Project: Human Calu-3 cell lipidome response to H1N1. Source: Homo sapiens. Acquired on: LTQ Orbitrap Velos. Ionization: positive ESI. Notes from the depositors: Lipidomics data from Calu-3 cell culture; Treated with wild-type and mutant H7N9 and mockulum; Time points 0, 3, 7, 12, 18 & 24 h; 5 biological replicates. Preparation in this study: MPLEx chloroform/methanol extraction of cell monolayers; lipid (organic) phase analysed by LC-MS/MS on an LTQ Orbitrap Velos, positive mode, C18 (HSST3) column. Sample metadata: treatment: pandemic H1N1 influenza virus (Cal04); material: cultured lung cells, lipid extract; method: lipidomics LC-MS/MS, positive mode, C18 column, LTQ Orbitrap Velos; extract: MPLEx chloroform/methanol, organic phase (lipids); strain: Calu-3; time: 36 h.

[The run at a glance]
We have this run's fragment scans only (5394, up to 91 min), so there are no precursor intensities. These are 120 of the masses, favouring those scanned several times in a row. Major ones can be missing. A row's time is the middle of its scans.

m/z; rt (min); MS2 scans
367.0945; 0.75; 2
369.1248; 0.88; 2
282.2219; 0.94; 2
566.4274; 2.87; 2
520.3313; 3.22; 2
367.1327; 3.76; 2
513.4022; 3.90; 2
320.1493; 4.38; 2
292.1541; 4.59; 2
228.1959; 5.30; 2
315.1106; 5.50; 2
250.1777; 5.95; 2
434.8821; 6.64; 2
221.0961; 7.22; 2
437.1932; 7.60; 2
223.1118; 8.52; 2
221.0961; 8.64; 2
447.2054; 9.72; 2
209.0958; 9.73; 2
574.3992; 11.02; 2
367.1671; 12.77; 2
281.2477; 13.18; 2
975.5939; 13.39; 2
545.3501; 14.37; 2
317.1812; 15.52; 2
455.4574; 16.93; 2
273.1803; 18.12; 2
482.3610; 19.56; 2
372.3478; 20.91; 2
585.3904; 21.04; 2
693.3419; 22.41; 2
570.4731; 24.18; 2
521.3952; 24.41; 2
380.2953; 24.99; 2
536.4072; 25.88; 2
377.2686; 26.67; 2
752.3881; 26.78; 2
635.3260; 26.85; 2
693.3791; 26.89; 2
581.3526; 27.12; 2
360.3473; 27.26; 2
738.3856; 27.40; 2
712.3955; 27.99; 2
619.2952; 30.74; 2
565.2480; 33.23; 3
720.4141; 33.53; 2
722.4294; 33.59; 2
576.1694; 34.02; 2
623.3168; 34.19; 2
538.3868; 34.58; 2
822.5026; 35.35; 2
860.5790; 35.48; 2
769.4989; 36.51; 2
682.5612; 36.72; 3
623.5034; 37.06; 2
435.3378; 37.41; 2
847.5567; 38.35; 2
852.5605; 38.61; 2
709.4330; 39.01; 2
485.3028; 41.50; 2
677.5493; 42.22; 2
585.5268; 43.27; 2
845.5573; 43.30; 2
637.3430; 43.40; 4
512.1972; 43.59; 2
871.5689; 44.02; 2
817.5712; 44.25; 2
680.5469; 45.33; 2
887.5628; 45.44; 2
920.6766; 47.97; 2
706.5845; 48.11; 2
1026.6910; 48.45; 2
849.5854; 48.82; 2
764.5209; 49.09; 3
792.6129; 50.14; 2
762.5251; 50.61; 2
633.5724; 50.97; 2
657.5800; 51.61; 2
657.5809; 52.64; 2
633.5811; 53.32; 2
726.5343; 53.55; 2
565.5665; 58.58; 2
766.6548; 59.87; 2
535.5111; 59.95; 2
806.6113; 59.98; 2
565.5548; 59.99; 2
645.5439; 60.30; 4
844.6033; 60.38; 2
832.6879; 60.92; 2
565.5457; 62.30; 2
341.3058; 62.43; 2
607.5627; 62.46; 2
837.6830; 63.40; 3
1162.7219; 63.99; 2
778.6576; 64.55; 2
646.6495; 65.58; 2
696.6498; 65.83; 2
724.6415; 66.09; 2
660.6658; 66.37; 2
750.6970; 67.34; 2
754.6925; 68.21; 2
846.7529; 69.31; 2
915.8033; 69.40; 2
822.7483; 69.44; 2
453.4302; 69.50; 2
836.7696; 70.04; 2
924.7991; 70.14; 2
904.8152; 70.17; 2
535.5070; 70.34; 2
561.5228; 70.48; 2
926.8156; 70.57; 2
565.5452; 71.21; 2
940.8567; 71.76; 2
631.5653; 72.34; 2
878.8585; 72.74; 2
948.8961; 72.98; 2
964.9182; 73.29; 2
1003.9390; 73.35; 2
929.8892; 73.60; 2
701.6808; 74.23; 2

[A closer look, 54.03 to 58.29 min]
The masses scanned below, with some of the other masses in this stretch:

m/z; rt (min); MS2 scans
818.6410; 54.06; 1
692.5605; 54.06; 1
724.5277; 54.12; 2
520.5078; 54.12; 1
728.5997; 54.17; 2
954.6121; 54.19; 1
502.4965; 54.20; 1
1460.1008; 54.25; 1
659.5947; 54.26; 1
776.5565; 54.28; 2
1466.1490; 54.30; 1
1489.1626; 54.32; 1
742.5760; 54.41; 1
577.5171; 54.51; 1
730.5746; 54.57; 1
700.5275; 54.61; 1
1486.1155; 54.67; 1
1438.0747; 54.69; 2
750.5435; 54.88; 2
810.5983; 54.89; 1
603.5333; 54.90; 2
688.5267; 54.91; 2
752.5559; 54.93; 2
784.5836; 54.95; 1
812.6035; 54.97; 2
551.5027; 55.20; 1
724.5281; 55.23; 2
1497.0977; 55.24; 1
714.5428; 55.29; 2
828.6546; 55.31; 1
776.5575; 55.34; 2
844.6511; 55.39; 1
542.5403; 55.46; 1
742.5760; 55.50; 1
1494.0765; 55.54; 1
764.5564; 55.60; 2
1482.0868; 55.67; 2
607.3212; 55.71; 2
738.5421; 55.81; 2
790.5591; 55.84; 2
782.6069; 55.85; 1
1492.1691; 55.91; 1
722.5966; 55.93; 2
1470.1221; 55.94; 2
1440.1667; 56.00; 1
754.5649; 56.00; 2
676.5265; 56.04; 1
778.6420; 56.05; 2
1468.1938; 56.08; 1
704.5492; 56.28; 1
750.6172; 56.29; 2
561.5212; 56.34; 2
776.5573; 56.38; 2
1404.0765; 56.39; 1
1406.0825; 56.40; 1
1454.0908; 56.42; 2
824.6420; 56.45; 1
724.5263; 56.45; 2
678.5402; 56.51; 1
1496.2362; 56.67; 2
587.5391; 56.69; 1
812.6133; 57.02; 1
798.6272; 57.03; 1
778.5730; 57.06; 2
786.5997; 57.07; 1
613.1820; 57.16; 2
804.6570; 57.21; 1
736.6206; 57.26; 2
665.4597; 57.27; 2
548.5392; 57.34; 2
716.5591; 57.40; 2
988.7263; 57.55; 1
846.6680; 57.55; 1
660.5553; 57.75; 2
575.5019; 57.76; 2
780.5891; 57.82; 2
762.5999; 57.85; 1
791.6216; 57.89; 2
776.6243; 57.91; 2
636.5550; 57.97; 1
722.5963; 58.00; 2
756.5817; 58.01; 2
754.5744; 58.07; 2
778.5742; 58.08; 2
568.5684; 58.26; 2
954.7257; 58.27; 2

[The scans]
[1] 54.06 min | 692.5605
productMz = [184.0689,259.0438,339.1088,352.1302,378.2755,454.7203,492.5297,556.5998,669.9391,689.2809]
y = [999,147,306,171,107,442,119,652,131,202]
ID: Ion formula probably C38H79NO7P+.

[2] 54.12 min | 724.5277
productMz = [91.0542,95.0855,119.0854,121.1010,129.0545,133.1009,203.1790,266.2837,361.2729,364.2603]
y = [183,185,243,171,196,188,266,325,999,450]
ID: Composition C41H75NO7P+; not identified further. Likely class: Glycerophospholipids.

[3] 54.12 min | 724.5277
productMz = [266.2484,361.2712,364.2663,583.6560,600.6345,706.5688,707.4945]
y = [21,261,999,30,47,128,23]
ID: Ion formula probably C41H75NO7P+. This scan alone may not settle the call.

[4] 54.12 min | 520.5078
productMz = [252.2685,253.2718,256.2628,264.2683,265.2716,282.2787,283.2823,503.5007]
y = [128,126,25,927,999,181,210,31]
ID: Lipid: Cer 18:1;O2/16:0 (C34H67NO3, [M+H-H2O]+).

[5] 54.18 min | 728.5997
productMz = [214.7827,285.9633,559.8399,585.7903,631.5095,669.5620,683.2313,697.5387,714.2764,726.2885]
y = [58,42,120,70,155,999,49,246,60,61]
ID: Formula candidates: C49H78NO3+, score 0.10.

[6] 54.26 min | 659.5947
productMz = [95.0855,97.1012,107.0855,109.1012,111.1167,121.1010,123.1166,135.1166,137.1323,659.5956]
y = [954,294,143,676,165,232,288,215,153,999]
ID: C43H79O4+; most likely C43H80O5 as [M+H-H2O]+. No structure assigned. Likely class: Glycerolipids.

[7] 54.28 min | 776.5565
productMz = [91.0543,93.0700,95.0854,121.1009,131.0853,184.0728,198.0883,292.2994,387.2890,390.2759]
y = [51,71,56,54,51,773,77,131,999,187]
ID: Composition C45H79NO7P+; not identified further. Likely class: Glycerophospholipids.

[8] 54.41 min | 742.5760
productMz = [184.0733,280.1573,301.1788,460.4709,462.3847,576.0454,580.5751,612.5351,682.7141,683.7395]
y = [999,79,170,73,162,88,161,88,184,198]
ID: [M+H]+ of PC O-34:3, C42H80NO7P (rule-based lipid annotation).

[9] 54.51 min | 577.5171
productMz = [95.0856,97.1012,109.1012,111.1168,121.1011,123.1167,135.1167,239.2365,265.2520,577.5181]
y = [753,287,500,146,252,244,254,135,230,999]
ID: Composition C37H69O4+; not identified further. Likely class: Glycerolipids.

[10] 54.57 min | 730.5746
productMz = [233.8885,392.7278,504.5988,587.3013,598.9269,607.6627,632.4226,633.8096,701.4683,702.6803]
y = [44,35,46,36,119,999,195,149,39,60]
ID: Ion formula probably C41H81NO7P+. Some main peaks are unassigned, so the spectrum may be mixed.

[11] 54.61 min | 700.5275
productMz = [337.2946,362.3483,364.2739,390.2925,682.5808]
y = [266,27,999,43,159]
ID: Composition C39H75NO7P+; not identified further. Likely class: Glycerophospholipids. This scan alone may not settle the call.

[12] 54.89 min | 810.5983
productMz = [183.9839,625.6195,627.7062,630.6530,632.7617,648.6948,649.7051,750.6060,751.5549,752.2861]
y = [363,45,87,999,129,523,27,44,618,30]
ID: Ion formula probably C46H85NO8P+. This scan alone may not settle the call.

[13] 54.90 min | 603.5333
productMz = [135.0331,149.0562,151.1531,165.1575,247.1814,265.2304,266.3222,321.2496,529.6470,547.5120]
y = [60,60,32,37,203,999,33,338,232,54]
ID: Ion formula probably C39H71O4+.

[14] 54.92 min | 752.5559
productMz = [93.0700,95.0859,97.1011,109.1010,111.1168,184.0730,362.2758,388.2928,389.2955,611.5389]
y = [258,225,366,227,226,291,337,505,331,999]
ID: Mass differences fit C2H8NO4P to 611.5389. Small ions: 111.1168 C8H15+, 109.1010 C8H13+, 97.1011 C7H13+, 95.0859 C7H11+, 93.0700 C7H9+.

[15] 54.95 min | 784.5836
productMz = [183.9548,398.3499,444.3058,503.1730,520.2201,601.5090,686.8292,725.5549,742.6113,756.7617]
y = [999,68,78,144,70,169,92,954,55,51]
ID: Ion formula probably C44H83NO8P+. This scan alone may not settle the call.

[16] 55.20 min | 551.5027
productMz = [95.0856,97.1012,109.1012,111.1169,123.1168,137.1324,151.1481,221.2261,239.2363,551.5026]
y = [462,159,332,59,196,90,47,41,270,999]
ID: Composition C35H67O4+; not identified further. Likely class: Glycerolipids.

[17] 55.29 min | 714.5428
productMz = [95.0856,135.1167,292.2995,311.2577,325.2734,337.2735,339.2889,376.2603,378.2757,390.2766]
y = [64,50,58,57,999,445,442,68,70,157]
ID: C40H77NO7P+; most likely C40H76NO7P as [M+H]+. No structure assigned. Likely class: Glycerophospholipids.

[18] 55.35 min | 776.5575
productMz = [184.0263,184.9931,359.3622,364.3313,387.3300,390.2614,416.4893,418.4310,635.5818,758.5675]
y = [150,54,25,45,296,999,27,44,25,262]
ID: Composition C45H79NO7P+; not identified further. This scan alone may not settle the call.

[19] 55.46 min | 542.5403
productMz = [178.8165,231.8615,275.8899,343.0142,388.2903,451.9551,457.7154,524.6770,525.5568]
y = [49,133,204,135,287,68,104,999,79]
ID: Reads as inorganic or metal-containing ion.

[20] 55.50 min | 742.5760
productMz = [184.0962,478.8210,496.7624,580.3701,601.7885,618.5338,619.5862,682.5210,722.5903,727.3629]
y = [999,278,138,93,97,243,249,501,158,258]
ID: Ion formula probably C42H81NO7P+. This scan alone may not settle the call.

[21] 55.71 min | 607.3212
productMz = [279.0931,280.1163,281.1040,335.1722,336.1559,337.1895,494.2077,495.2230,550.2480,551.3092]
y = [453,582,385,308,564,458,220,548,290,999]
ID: Ion formula probably C33H51O6P2+. What was isolated is the M+2 isotope of that ion.

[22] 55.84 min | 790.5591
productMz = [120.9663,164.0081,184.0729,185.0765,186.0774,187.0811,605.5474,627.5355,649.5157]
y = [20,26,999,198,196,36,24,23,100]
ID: A weak lead: PS 36:1, C42H80NO10P, [M+H]+. This spectrum alone may not be enough to confirm it.

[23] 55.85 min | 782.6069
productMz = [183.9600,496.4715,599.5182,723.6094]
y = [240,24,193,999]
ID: Ion formula probably C45H85NO7P+.

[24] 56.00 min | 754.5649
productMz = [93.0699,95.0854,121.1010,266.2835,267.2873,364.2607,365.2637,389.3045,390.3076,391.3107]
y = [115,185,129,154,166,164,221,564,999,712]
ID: Small ions: 121.1010 C9H13+, 95.0854 C7H11+, 93.0699 C7H9+.

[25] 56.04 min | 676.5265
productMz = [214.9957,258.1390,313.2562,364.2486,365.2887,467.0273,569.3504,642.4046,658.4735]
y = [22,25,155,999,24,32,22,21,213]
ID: A weak lead: PE O-32:1, C37H74NO7P, [M+H]+. This scan alone may not settle the call.

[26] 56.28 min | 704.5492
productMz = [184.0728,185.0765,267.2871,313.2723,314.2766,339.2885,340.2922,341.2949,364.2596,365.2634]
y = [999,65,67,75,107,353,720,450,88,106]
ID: Probably PE O-34:2, C39H76NO7P, as [M+H]+. What was isolated is the M+2 isotope of that ion.

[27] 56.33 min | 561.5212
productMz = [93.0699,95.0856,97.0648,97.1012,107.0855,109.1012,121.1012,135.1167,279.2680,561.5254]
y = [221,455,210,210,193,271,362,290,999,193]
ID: C37H69O3+; most likely C37H68O3 as [M+H]+. No structure assigned.

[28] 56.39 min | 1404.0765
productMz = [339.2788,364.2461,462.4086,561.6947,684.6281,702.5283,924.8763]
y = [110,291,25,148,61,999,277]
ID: Composition C78H153N2O14P2+; not identified further. Another ion of the same compound would help confirm this. Some main peaks are unassigned, so the spectrum may be mixed.

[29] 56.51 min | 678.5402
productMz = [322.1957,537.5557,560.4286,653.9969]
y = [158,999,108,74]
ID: Ion formula probably C37H77NO7P+. This scan alone may not settle the call.

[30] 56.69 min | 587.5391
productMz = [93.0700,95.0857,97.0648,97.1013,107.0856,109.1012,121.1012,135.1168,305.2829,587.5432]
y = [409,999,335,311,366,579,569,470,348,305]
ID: Ion formula probably C39H71O3+.

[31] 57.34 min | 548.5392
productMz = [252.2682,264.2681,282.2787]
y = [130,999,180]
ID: C36H70NO2+; most likely C36H71NO3 as [M+H-H2O]+. No structure assigned. Likely class: Sphingolipids.

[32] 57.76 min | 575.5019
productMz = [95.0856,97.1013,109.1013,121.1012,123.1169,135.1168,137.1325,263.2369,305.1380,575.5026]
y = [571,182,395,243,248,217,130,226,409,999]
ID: C37H67O4+; most likely C37H68O5 as [M+H-H2O]+. No structure assigned. Likely class: Glycerolipids.

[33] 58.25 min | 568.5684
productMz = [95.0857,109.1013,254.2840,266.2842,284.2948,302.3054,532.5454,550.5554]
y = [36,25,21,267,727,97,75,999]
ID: Lipid Cer 36:0;O2 (C36H73NO3, [M+H]+), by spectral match. Only the total of carbons and double bonds is known. Compound class: ceramide.

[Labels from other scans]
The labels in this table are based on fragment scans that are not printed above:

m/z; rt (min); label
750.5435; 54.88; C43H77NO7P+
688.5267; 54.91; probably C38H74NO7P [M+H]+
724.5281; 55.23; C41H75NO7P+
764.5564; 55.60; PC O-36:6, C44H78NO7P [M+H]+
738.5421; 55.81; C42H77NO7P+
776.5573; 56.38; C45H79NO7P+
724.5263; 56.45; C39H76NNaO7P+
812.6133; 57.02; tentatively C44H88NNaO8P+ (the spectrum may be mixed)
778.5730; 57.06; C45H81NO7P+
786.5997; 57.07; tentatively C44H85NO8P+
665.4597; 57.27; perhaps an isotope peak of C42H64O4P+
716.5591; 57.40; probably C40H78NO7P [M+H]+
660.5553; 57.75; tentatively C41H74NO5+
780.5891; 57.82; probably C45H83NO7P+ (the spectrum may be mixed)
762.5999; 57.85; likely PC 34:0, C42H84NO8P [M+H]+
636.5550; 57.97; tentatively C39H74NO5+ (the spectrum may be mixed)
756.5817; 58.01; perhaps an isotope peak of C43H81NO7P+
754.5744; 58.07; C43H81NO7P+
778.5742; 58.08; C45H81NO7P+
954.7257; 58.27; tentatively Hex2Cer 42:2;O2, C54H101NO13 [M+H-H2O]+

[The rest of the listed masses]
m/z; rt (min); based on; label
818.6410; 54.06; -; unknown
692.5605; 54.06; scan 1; tentatively C38H79NO7P+
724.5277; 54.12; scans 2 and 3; C41H75NO7P+
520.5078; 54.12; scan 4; Cer 18:1;O2/16:0, C34H67NO3 [M+H-H2O]+
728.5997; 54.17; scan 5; unknown
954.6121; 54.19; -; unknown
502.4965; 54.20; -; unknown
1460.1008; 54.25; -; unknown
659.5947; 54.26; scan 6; probably C43H80O5 [M+H-H2O]+
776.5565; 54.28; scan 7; C45H79NO7P+
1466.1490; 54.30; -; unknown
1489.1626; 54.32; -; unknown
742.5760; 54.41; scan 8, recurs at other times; PC O-34:3, C42H80NO7P [M+H]+ (perhaps background, or a peak's tail)
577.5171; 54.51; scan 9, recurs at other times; C37H69O4+ (perhaps background, or a peak's tail)
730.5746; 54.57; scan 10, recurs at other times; tentatively C41H81NO7P+ (the spectrum may be mixed) (perhaps background, or a peak's tail)
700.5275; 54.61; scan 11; probably C39H75NO7P+
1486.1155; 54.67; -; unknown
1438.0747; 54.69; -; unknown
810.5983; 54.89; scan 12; tentatively C46H85NO8P+
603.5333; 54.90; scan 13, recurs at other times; tentatively C39H71O4+ (perhaps background, or a peak's tail)
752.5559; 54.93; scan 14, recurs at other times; unknown (perhaps background, or a peak's tail)
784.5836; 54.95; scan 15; tentatively C44H83NO8P+
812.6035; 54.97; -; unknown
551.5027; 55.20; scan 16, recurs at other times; C35H67O4+ (perhaps background, or a peak's tail)
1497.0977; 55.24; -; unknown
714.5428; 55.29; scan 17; probably C40H76NO7P [M+H]+
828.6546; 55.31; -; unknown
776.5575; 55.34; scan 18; probably C45H79NO7P+
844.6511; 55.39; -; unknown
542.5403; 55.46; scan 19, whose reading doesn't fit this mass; unknown
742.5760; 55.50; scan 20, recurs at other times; tentatively C42H81NO7P+ (perhaps background, or a peak's tail)
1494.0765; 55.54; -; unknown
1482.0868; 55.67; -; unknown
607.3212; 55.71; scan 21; perhaps an isotope peak of C33H51O6P2+
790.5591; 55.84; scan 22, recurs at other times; tentatively PS 36:1, C42H80NO10P [M+H]+ (perhaps background, or a peak's tail)
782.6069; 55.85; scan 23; tentatively C45H85NO7P+
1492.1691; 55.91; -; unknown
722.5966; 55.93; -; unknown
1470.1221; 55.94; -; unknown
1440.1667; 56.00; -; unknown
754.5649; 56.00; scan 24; unknown
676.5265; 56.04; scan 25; tentatively PE O-32:1, C37H74NO7P [M+H]+
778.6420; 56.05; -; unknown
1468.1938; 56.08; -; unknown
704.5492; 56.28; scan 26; perhaps an isotope peak of C39H77NO7P+
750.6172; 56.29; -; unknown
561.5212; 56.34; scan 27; probably C37H68O3 [M+H]+
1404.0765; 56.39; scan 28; probably C78H153N2O14P2+ (the spectrum may be mixed)
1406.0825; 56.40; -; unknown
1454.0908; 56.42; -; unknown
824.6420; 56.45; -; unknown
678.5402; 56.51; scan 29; tentatively C37H77NO7P+
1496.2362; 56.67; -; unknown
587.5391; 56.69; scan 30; tentatively C39H71O3+
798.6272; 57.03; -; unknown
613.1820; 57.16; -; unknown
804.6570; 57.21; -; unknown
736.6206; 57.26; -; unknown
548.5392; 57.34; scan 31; probably C36H71NO3 [M+H-H2O]+
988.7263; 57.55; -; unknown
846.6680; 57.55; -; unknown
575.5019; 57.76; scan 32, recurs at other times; probably C37H68O5 [M+H-H2O]+ (perhaps background, or a peak's tail)
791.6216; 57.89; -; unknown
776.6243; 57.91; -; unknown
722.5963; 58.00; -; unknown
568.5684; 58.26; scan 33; putatively Cer 36:0;O2, C36H73NO3 [M+H]+